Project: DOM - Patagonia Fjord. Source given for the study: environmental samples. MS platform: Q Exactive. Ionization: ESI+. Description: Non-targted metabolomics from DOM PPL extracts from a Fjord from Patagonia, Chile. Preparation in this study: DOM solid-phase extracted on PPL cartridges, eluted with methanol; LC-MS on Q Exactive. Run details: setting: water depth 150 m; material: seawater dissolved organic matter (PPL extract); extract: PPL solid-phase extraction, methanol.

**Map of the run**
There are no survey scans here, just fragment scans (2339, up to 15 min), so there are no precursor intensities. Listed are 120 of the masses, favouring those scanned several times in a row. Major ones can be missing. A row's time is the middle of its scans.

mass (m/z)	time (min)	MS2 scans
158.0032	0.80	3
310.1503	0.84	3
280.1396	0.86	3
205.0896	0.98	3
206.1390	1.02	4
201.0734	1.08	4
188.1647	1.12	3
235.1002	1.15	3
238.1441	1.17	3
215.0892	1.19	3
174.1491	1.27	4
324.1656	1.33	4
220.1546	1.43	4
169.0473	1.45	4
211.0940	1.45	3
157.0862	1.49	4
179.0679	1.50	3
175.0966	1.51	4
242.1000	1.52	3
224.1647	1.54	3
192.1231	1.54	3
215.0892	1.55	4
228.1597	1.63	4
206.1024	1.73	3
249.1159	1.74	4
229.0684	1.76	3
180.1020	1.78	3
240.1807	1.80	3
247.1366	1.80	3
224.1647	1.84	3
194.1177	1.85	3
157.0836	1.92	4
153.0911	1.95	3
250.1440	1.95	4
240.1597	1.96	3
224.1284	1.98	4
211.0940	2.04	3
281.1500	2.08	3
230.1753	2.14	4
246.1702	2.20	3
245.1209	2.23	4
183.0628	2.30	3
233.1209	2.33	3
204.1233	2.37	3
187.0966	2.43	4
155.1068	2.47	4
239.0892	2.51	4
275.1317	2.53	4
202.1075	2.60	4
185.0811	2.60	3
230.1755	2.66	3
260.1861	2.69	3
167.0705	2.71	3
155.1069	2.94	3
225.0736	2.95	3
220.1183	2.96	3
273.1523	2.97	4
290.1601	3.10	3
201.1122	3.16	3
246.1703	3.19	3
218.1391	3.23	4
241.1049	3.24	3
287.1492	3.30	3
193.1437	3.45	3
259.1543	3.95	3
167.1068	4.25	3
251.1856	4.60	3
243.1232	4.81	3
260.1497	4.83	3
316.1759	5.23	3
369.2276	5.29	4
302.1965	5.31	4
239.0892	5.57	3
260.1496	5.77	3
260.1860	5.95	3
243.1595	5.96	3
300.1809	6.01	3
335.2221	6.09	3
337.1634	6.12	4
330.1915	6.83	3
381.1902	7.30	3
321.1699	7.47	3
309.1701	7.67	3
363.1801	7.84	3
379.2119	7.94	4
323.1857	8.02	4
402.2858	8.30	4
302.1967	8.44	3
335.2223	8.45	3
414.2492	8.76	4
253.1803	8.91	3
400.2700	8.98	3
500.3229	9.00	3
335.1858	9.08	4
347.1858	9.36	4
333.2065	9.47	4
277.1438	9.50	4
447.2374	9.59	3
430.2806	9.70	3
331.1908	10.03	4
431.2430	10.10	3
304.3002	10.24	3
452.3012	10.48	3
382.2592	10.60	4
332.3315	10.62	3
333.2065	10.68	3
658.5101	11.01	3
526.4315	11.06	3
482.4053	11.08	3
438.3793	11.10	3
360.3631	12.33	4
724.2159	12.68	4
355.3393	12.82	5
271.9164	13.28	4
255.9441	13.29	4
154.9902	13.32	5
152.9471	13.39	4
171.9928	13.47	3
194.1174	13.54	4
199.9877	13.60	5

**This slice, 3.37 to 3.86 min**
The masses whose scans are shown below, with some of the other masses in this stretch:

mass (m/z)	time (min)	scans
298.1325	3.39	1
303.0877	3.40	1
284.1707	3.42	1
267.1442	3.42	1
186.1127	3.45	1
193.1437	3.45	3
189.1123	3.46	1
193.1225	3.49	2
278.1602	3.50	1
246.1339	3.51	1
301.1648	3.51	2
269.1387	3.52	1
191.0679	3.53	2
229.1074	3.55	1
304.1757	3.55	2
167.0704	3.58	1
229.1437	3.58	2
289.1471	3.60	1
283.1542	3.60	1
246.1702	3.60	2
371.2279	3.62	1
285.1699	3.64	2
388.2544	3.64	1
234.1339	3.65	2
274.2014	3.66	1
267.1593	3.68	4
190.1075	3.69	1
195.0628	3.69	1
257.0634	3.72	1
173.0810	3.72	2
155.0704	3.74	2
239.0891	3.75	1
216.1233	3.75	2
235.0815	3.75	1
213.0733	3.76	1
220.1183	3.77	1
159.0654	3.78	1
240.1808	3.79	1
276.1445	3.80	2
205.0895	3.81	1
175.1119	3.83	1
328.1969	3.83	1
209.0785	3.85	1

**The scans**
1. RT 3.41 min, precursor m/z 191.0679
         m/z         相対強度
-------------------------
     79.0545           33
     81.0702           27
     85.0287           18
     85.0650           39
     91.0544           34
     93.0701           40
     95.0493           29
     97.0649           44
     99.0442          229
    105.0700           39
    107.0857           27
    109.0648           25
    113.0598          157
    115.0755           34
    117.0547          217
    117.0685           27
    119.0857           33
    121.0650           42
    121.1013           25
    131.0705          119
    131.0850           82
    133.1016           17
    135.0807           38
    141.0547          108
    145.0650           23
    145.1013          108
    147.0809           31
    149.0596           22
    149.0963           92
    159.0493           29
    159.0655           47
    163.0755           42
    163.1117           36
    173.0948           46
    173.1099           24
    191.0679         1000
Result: Ion formula C9H12NaO3+; adduct and structure open. This ion alone may not settle the call. (p = 0.95).
Peak assignments:
  191.0679 = C9H12NaO3+ (precursor)
  149.0596 = C9H9O2+
  141.0547 = C7H9O3+ loss of C2H3Na
  131.0705 = C6H11O3+ loss of C3HNa
  117.0547 = C5H9O3+ loss of C4H3Na
  115.0755 = C6H11O2+ loss of C3HNaO
  113.0598 = C6H9O2+ loss of C3H3NaO
  109.0648 = C7H9O+ loss of C2H3NaO2
  107.0857 = C8H11+ loss of CHNaO3
  105.0700 = C8H9+ loss of CH3NaO3
  99.0442 = C5H7O2+ loss of C4H5NaO
  97.0649 = C6H9O+ loss of C3H3NaO2
  95.0493 = C6H7O+ loss of C3H5NaO2
  93.0701 = C7H9+ loss of C2H3NaO3
  91.0544 = C7H7+
  85.0650 = C5H9O+
  85.0287 = C4H5O2+
  81.0702 = C6H9+
  79.0545 = C6H7+

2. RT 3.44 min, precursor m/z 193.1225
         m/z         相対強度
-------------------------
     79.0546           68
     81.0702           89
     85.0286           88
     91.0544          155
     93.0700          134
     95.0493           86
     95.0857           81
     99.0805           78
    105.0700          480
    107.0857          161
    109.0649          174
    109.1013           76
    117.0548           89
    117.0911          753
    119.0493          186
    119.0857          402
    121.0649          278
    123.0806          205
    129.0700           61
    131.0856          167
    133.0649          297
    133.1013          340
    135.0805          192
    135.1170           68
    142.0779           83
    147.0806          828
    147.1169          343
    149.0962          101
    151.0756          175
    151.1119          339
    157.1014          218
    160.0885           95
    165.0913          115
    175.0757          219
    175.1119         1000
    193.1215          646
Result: Ion formula C12H17O2+; adduct and structure open. (p = 1.00).
Peak assignments:
  193.1215 = C12H17O2+ (precursor)
  175.1119 = C12H15O+ loss of H2O
  157.1014 = C12H13+ loss of 2 H2O
  151.1119 = C10H15O+ loss of C2H2O
  151.0756 = C9H11O2+ loss of C3H6
  147.1169 = C11H15+ loss of CH2O2
  147.0806 = C10H11O+ loss of C2H6O
  135.1170 = C10H15+ loss of C2H2O2
  133.0649 = C9H9O+ loss of C3H8O
  131.0856 = C10H11+ loss of C2H6O2
  129.0700 = C10H9+
  119.0857 = C9H11+ loss of C3H6O2
  119.0493 = C8H7O+ loss of C4H10O
  117.0911 = C6H13O2+ loss of C6H4
  109.1013 = C8H13+ loss of C4H4O2
  109.0649 = C7H9O+ loss of C5H8O
  107.0857 = C8H11+ loss of C4H6O2
  105.0700 = C8H9+ loss of C4H8O2
  99.0805 = C6H11O+ loss of C6H6O
  95.0857 = C7H11+ loss of C5H6O2
  95.0493 = C6H7O+ loss of C6H10O
  93.0700 = C7H9+
  91.0544 = C7H7+
  85.0286 = C4H5O2+
  81.0702 = C6H9+
  79.0546 = C6H7+

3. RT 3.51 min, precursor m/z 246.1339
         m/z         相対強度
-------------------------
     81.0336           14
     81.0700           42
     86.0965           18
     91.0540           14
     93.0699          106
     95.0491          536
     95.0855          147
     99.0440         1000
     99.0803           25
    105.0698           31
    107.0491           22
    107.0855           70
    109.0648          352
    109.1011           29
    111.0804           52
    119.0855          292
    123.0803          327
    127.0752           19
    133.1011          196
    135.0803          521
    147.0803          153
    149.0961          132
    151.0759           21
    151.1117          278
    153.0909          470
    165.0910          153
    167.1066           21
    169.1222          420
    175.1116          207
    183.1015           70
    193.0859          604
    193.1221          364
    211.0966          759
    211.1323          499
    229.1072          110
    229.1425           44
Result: Ion C11H20NO5+, likely [M+NH4]+ of C11H16O5; structure open. (p = 1.00).
Peak assignments:
  229.1072 = C11H17O5+ loss of NH3
  211.0966 = C11H15O4+ loss of H2O + NH3
  193.0859 = C11H13O3+ loss of 2 H2O + NH3
  183.1015 = C10H15O3+ loss of CH5NO2
  169.1222 = C10H17O2+ loss of CH3NO3
  153.0909 = C9H13O2+ loss of C2H7NO3
  151.1117 = C10H15O+ loss of CH5NO4
  147.0803 = C10H11O+
  119.0855 = C9H11+
  111.0804 = C7H11O+
  109.0648 = C7H9O+
  107.0855 = C8H11+
  99.0440 = C5H7O2+
  95.0855 = C7H11+
  95.0491 = C6H7O+
  93.0699 = C7H9+
  81.0700 = C6H9+

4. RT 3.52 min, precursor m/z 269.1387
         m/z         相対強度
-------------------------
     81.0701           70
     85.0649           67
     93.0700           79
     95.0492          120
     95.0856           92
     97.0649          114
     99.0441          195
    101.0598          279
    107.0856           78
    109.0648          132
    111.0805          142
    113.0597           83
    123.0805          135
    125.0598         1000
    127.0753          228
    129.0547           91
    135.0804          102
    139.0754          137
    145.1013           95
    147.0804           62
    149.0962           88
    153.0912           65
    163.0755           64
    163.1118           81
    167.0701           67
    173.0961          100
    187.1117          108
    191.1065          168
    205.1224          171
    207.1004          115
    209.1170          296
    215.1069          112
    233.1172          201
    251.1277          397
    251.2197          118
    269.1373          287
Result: Ion formula C14H21O5+; adduct and structure open. (p = 0.98).
Peak assignments:
  269.1373 = C14H21O5+ (precursor)
  251.1277 = C14H19O4+ loss of H2O
  233.1172 = C14H17O3+ loss of 2 H2O
  215.1069 = C14H15O2+ loss of 3 H2O
  209.1170 = C12H17O3+ loss of C2H4O2
  205.1224 = C13H17O2+ loss of CH2O2 + H2O
  191.1065 = C12H15O2+ loss of C2H6O3
  187.1117 = C13H15O+
  173.0961 = C12H13O+
  167.0701 = C9H11O3+
  163.1118 = C11H15O+
  163.0755 = C10H11O2+
  153.0912 = C9H13O2+
  147.0804 = C10H11O+
  139.0754 = C8H11O2+
  129.0547 = C6H9O3+
  127.0753 = C7H11O2+
  113.0597 = C6H9O2+
  111.0805 = C7H11O+
  109.0648 = C7H9O+
  107.0856 = C8H11+
  101.0598 = C5H9O2+
  99.0441 = C5H7O2+
  97.0649 = C6H9O+
  95.0856 = C7H11+
  95.0492 = C6H7O+
  93.0700 = C7H9+
  85.0649 = C5H9O+
  81.0701 = C6H9+

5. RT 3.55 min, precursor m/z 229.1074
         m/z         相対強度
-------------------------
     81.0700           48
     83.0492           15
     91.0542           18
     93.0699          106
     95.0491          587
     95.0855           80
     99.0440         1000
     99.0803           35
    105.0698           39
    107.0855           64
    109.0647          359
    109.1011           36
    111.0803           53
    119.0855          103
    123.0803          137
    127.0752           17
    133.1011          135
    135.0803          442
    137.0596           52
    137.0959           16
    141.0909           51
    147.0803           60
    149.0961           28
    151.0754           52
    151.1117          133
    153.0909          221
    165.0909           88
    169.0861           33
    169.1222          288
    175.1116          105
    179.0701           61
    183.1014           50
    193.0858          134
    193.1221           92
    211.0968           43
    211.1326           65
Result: Appears at about the same time as scan 3, and the two masses fit one molecule, C11H16O5, as [M+NH4]+ there and [M+H]+ here. That would make the ion C11H17O5+.
Peak assignments:
  211.0968 = C11H15O4+ loss of H2O
  193.0858 = C11H13O3+ loss of 2 H2O
  183.1014 = C10H15O3+ loss of CH2O2
  179.0701 = C10H11O3+
  153.0909 = C9H13O2+ loss of C2H4O3
  151.1117 = C10H15O+ loss of CH2O4
  151.0754 = C9H11O2+ loss of C2H6O3
  147.0803 = C10H11O+
  141.0909 = C8H13O2+ loss of C3H4O3
  137.0596 = C8H9O2+ loss of C3H8O3
  119.0855 = C9H11+
  111.0803 = C7H11O+
  109.0647 = C7H9O+
  107.0855 = C8H11+
  99.0440 = C5H7O2+
  95.0855 = C7H11+
  95.0491 = C6H7O+
  93.0699 = C7H9+
  81.0700 = C6H9+

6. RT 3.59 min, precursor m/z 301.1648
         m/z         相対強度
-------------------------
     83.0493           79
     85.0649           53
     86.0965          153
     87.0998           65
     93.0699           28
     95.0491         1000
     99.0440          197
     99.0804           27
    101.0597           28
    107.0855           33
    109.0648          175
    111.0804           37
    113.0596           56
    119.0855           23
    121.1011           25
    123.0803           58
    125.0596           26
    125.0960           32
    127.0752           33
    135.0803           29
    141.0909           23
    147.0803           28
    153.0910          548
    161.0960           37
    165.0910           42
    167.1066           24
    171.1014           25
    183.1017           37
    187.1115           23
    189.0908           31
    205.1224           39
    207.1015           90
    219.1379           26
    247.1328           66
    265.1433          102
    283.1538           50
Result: C15H25O6+ fits the precursor's mass; [M+H]+ of C15H24O6. Structure not assigned.
Peak assignments:
  283.1538 = C15H23O5+ loss of H2O
  265.1433 = C15H21O4+ loss of 2 H2O
  247.1328 = C15H19O3+ loss of 3 H2O
  207.1015 = C12H15O3+
  153.0910 = C9H13O2+
  113.0596 = C6H9O2+
  109.0648 = C7H9O+
  99.0440 = C5H7O2+
  95.0491 = C6H7O+
  85.0649 = C5H9O+
  83.0493 = C5H7O+

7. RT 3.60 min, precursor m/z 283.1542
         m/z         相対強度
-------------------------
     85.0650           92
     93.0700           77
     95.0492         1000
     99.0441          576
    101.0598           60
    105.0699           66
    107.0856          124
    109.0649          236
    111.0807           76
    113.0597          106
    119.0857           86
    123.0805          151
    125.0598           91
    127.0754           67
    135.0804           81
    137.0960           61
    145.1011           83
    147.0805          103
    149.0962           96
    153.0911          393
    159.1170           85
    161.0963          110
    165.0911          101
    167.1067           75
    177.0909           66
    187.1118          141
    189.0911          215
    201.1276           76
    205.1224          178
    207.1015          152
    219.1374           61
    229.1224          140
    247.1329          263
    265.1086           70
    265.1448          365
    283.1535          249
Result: Ion formula C15H23O5+; adduct and structure open. (p = 1.00).
Peak assignments:
  283.1535 = C15H23O5+ (precursor)
  247.1329 = C15H19O3+ loss of 2 H2O
  229.1224 = C15H17O2+ loss of 3 H2O
  219.1374 = C14H19O2+ loss of CH2O2 + H2O
  207.1015 = C12H15O3+ loss of C3H8O2
  205.1224 = C13H17O2+ loss of C2H6O3
  201.1276 = C14H17O+
  189.0911 = C12H13O2+
  187.1118 = C13H15O+
  177.0909 = C11H13O2+
  167.1067 = C10H15O2+
  161.0963 = C11H13O+
  159.1170 = C12H15+
  153.0911 = C9H13O2+
  147.0805 = C10H11O+
  137.0960 = C9H13O+
  127.0754 = C7H11O2+
  119.0857 = C9H11+
  113.0597 = C6H9O2+
  111.0807 = C7H11O+
  109.0649 = C7H9O+
  107.0856 = C8H11+
  105.0699 = C8H9+
  101.0598 = C5H9O2+
  99.0441 = C5H7O2+
  95.0492 = C6H7O+
  93.0700 = C7H9+
  85.0650 = C5H9O+

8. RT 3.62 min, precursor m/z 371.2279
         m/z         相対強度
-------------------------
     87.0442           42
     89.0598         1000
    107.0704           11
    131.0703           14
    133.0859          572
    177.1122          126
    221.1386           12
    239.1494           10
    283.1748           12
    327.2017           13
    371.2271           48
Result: Ion formula C16H35O9+; adduct and structure open. (p = 0.99). Class: Organooxygen compounds.
Peak assignments:
  371.2271 = C16H35O9+ (precursor)
  177.1122 = C8H17O4+
  89.0598 = C4H9O2+
  87.0442 = C4H7O2+

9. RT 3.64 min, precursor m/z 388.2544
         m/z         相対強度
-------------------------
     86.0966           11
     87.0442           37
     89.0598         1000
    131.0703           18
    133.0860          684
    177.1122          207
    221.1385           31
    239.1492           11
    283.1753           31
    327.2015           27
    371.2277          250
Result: [M+NH4]+ of C16H34O9: Octaethylene glycol, OCCOCCOCCOCCOCCOCCOCCOCCO. (p = 0.91). Class: Organooxygen compounds.
Possible structures for C16H34O9 [M+NH4]+ (probability):
  Octaethylene glycol, OCCOCCOCCOCCOCCOCCOCCOCCO, p=0.91
  something else, p=0.09
Peak assignments:
  371.2277 = C16H35O9+ loss of NH3
  177.1122 = C8H17O4+
  89.0598 = C4H9O2+

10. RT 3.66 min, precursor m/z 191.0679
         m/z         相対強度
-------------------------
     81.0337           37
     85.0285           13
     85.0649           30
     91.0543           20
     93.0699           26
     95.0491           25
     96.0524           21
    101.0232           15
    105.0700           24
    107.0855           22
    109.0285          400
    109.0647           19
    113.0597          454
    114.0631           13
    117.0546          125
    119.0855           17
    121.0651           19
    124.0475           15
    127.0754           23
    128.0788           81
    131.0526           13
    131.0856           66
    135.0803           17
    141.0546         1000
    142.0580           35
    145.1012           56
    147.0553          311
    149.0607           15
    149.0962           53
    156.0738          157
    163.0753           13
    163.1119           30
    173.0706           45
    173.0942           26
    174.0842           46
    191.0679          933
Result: Ion formula C9H12NaO3+; adduct and structure open. This ion alone may not settle the call. (p = 0.92).
Peak assignments:
  191.0679 = C9H12NaO3+ (precursor)
  141.0546 = C7H9O3+ loss of C2H3Na
  117.0546 = C5H9O3+ loss of C4H3Na
  113.0597 = C6H9O2+ loss of C3H3NaO
  109.0285 = C6H5O2+ loss of C3H7NaO

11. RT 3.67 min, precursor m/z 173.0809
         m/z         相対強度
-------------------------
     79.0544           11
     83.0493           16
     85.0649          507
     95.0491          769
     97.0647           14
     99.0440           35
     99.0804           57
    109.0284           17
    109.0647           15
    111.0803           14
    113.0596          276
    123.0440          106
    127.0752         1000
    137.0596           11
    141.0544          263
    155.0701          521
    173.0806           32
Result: Ion formula C8H13O4+; adduct and structure open. (p = 1.00).
Peak assignments:
  173.0806 = C8H13O4+ (precursor)
  155.0701 = C8H11O3+ loss of H2O
  141.0544 = C7H9O3+ loss of CH4O
  127.0752 = C7H11O2+ loss of CH2O2
  123.0440 = C7H7O2+
  113.0596 = C6H9O2+ loss of C2H4O2
  99.0804 = C6H11O+ loss of C2H2O3
  95.0491 = C6H7O+ loss of C2H6O3
  85.0649 = C5H9O+ loss of C3H4O3

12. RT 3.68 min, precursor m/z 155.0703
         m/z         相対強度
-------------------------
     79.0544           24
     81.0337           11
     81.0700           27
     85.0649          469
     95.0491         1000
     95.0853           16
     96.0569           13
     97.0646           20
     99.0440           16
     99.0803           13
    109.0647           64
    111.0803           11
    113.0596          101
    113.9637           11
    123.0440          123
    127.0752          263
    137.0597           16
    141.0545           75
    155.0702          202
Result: Ion formula C8H11O3+; adduct and structure open. (p = 0.99).
Peak assignments:
  155.0702 = C8H11O3+ (precursor)
  141.0545 = C7H9O3+ loss of CH2
  127.0752 = C7H11O2+ loss of CO
  123.0440 = C7H7O2+ loss of CH4O
  113.0596 = C6H9O2+ loss of C2H2O
  109.0647 = C7H9O+ loss of CH2O2
  95.0491 = C6H7O+ loss of C2H4O2
  85.0649 = C5H9O+ loss of C3H2O2

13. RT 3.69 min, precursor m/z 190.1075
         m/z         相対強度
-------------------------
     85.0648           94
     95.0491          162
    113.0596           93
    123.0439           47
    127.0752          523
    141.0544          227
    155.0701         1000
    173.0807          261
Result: Ion C8H16NO4+, likely [M+NH4]+ of C8H12O4; structure open. (p = 0.94).
Possible structures for C8H12O4 [M+NH4]+ (probability):
  methyl 5,5-dimethyl-2-oxooxolane-3-carboxylate, COC(=O)C1CC(C)(C)OC1=O, p=0.13
  methyl (2R,3R)-2,3-dimethyl-5-oxooxolane-2-carboxylate, COC(=O)C1(C)OC(=O)CC1C, p=0.03
  something else, p=0.84
Peak assignments:
  173.0807 = C8H13O4+ loss of NH3
  155.0701 = C8H11O3+ loss of H2O + NH3
  141.0544 = C7H9O3+
  127.0752 = C7H11O2+ loss of CH5NO2
  123.0439 = C7H7O2+
  113.0596 = C6H9O2+ loss of C2H7NO2
  95.0491 = C6H7O+
  85.0648 = C5H9O+

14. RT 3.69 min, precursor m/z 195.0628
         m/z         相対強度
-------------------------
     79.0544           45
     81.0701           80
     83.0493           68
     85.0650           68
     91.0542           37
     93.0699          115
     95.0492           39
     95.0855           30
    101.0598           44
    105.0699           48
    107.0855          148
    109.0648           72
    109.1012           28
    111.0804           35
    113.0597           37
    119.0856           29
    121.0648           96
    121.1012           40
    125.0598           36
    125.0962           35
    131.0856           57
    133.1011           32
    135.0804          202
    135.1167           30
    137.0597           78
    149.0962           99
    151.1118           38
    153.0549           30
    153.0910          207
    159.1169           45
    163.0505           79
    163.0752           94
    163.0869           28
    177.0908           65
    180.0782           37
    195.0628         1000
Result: Elutes with scan 13, and the two masses fit one molecule, C8H12O4, as [M+NH4]+ there and [M+Na]+ here. So this ion is probably C8H12NaO4+.

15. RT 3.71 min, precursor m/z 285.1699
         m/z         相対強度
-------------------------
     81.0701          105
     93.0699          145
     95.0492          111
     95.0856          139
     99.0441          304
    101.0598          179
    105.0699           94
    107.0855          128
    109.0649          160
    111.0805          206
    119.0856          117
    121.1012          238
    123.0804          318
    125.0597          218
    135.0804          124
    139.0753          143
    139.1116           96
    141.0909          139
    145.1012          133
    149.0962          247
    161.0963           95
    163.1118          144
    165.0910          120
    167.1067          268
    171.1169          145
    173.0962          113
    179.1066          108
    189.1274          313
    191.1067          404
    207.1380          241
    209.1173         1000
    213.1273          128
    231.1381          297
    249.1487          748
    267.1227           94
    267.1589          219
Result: Ion formula C15H25O5+; adduct and structure open. (p = 1.00).
Peak assignments:
  267.1589 = C15H23O4+ loss of H2O
  249.1487 = C15H21O3+ loss of 2 H2O
  231.1381 = C15H19O2+ loss of 3 H2O
  213.1273 = C15H17O+
  209.1173 = C12H17O3+ loss of C3H8O2
  207.1380 = C13H19O2+ loss of C2H6O3
  191.1067 = C12H15O2+
  189.1274 = C13H17O+
  179.1066 = C11H15O2+
  173.0962 = C12H13O+
  171.1169 = C13H15+
  167.1067 = C10H15O2+
  163.1118 = C11H15O+
  141.0909 = C8H13O2+
  139.1116 = C9H15O+
  139.0753 = C8H11O2+
  119.0856 = C9H11+
  111.0805 = C7H11O+
  109.0649 = C7H9O+
  107.0855 = C8H11+
  105.0699 = C8H9+
  101.0598 = C5H9O2+
  99.0441 = C5H7O2+
  95.0856 = C7H11+
  95.0492 = C6H7O+
  93.0699 = C7H9+
  81.0701 = C6H9+

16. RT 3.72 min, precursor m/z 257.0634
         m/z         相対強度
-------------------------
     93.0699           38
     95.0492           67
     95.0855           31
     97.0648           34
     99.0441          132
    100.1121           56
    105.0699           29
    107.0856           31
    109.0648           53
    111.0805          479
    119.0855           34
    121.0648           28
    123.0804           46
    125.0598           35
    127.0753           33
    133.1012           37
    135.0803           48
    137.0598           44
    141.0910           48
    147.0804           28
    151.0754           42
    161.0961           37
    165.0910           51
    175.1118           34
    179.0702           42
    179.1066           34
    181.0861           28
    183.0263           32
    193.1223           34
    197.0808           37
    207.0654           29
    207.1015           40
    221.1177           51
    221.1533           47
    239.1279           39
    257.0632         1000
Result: Ion C9H14NaO7+, likely [M+Na]+ of C9H14O7; structure open. (p = 0.91). Class: Carboxylic acids and derivatives. This ion alone may not settle the call.
Peak assignments:
  257.0632 = C9H14NaO7+ (precursor)
  183.0263 = C6H8NaO5+ loss of C3H6O2
  137.0598 = C8H9O2+
  127.0753 = C7H11O2+
  111.0805 = C7H11O+
  109.0648 = C7H9O+
  105.0699 = C8H9+
  99.0441 = C5H7O2+
  97.0648 = C6H9O+
  95.0855 = C7H11+
  95.0492 = C6H7O+
  93.0699 = C7H9+

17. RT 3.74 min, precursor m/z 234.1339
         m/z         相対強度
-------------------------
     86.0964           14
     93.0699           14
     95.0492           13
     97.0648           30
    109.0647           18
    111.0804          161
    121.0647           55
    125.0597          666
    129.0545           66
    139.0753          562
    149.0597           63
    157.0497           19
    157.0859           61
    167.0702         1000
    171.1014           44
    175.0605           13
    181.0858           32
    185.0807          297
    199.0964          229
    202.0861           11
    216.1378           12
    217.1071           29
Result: Ion formula C10H20NO5+; adduct and structure open. (p = 1.00).
Peak assignments:
  199.0964 = C10H15O4+ loss of H2O + NH3
  185.0807 = C9H13O4+
  171.1014 = C9H15O3+ loss of CH5NO2
  167.0702 = C9H11O3+
  157.0859 = C8H13O3+ loss of C2H7NO2
  149.0597 = C9H9O2+
  139.0753 = C8H11O2+
  129.0545 = C6H9O3+
  111.0804 = C7H11O+

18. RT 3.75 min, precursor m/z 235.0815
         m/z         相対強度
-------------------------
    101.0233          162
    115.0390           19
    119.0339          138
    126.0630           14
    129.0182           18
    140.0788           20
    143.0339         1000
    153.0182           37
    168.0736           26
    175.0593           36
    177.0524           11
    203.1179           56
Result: Elutes with scan 16, and together they fit one molecule, C9H14O7, as [M+Na]+ there and [M+H]+ here. So this ion is probably C9H15O7+.
Peak assignments:
  143.0339 = C6H7O4+ loss of C3H8O3
  119.0339 = C4H7O4+
  101.0233 = C4H5O3+

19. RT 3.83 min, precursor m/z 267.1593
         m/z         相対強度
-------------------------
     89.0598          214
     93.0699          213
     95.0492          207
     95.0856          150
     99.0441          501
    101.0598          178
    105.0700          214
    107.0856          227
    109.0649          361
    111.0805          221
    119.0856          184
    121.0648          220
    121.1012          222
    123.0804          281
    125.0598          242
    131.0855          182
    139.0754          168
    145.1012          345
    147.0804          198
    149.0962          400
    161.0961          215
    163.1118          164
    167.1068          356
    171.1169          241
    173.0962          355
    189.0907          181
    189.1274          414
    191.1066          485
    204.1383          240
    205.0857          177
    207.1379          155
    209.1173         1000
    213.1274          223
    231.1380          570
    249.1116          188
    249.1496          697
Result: Ion formula C15H23O4+; adduct and structure open. (p = 1.00).
Possible structures (probability):
  Dihydroartemisinin, CC1CCC2C(C)C(O)OC3OC4(C)CCC1C32OO4 as [M+H-H2O]+, p=0.05
  CC1=COC2OC3(C)CCC4C(C)CCC1C24OO3 as [M+H]+, p=0.05
  something else, p=0.90
Peak assignments:
  231.1380 = C15H19O2+ loss of 2 H2O
  213.1274 = C15H17O+ loss of 3 H2O
  209.1173 = C12H17O3+ loss of C3H6O
  207.1379 = C13H19O2+ loss of C2H4O2
  205.0857 = C12H13O3+
  191.1066 = C12H15O2+ loss of C3H8O2
  189.1274 = C13H17O+ loss of C2H6O3
  189.0907 = C12H13O2+
  173.0962 = C12H13O+
  171.1169 = C13H15+
  167.1068 = C10H15O2+
  163.1118 = C11H15O+
  161.0961 = C11H13O+
  147.0804 = C10H11O+
  139.0754 = C8H11O2+
  131.0855 = C10H11+
  119.0856 = C9H11+
  111.0805 = C7H11O+
  109.0649 = C7H9O+
  107.0856 = C8H11+
  105.0700 = C8H9+
  101.0598 = C5H9O2+
  99.0441 = C5H7O2+
  95.0856 = C7H11+
  95.0492 = C6H7O+
  93.0699 = C7H9+

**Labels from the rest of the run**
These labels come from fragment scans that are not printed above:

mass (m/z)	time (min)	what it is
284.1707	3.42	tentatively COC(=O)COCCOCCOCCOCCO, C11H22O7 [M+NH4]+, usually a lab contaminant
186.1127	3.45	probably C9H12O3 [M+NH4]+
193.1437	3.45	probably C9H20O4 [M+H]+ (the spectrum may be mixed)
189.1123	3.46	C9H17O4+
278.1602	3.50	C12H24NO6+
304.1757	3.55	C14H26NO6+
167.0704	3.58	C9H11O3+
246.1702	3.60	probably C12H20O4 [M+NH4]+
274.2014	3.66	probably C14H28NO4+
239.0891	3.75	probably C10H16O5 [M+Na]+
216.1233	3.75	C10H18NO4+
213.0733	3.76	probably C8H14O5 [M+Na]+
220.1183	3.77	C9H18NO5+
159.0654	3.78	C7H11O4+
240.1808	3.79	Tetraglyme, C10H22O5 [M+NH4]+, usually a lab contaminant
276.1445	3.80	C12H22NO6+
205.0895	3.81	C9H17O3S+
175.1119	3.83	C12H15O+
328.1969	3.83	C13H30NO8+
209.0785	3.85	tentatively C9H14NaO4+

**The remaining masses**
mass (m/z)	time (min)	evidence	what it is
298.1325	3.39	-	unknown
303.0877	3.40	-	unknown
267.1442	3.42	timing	probably [M+H]+ of the molecule that gives 284.1707 (tentatively COC(=O)COCCOCCOCCOCCO), usually a lab contaminant
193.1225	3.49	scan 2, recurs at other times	C12H17O2+ (perhaps background, or a peak's tail)
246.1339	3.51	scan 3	probably C11H16O5 [M+NH4]+
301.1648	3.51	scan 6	probably C15H24O6 [M+H]+
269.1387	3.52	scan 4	C14H21O5+
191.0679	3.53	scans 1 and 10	probably C9H12NaO3+
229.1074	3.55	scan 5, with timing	probably [M+H]+ of the molecule that gives 246.1339 (C11H16O5)
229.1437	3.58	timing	probably [M+H]+ of the molecule that gives 246.1702 (C12H20O4)
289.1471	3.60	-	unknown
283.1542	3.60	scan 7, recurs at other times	C15H23O5+ (perhaps background, or a peak's tail)
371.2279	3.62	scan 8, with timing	probably [M+H]+ of the molecule that gives 388.2544 (Octaethylene glycol), usually a lab contaminant
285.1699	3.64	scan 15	C15H25O5+
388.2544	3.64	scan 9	Octaethylene glycol, C16H34O9 [M+NH4]+, usually a lab contaminant
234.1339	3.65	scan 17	C10H20NO5+
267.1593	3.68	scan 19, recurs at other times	C15H23O4+ (perhaps background, or a peak's tail)
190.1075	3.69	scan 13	probably C8H12O4 [M+NH4]+
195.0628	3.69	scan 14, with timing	probably [M+Na]+ of the molecule that gives 190.1075 (C8H12O4)
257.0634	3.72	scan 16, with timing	probably [M+Na]+ of the molecule that gives 235.0815 (C9H14O7)
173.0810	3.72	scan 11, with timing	probably [M+H]+ of the molecule that gives 190.1075 (C8H12O4)
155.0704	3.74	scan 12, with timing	probably [M+H-H2O]+ of the molecule that gives 190.1075 (C8H12O4)
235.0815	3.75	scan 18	probably C9H14O7 [M+H]+

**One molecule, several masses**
- At 3.42 min, 2 masses probably come from one molecule, tentatively COC(=O)COCCOCCOCCOCCO (C11H22O7), usually a lab contaminant: 284.1707 [M+NH4]+ and 267.1442 [M+H]+.
- At 3.51 min, 2 masses probably come from one molecule, C11H16O5: 246.1339 [M+NH4]+ and 229.1074 [M+H]+.
- At 3.60 min, 2 masses probably come from one molecule, C12H20O4: 246.1702 [M+NH4]+ and 229.1437 [M+H]+.
- At 3.64 min, 2 masses probably come from one molecule, Octaethylene glycol (C16H34O9), usually a lab contaminant: 388.2544 [M+NH4]+ and 371.2279 [M+H]+.
- At 3.69 min, 4 masses probably come from one molecule, C8H12O4: 190.1075 [M+NH4]+, 173.0810 [M+H]+, 195.0628 [M+Na]+ and 155.0704 [M+H-H2O]+.
- At 3.75 min, 2 masses probably come from one molecule, C9H14O7: 235.0815 [M+H]+ and 257.0634 [M+Na]+.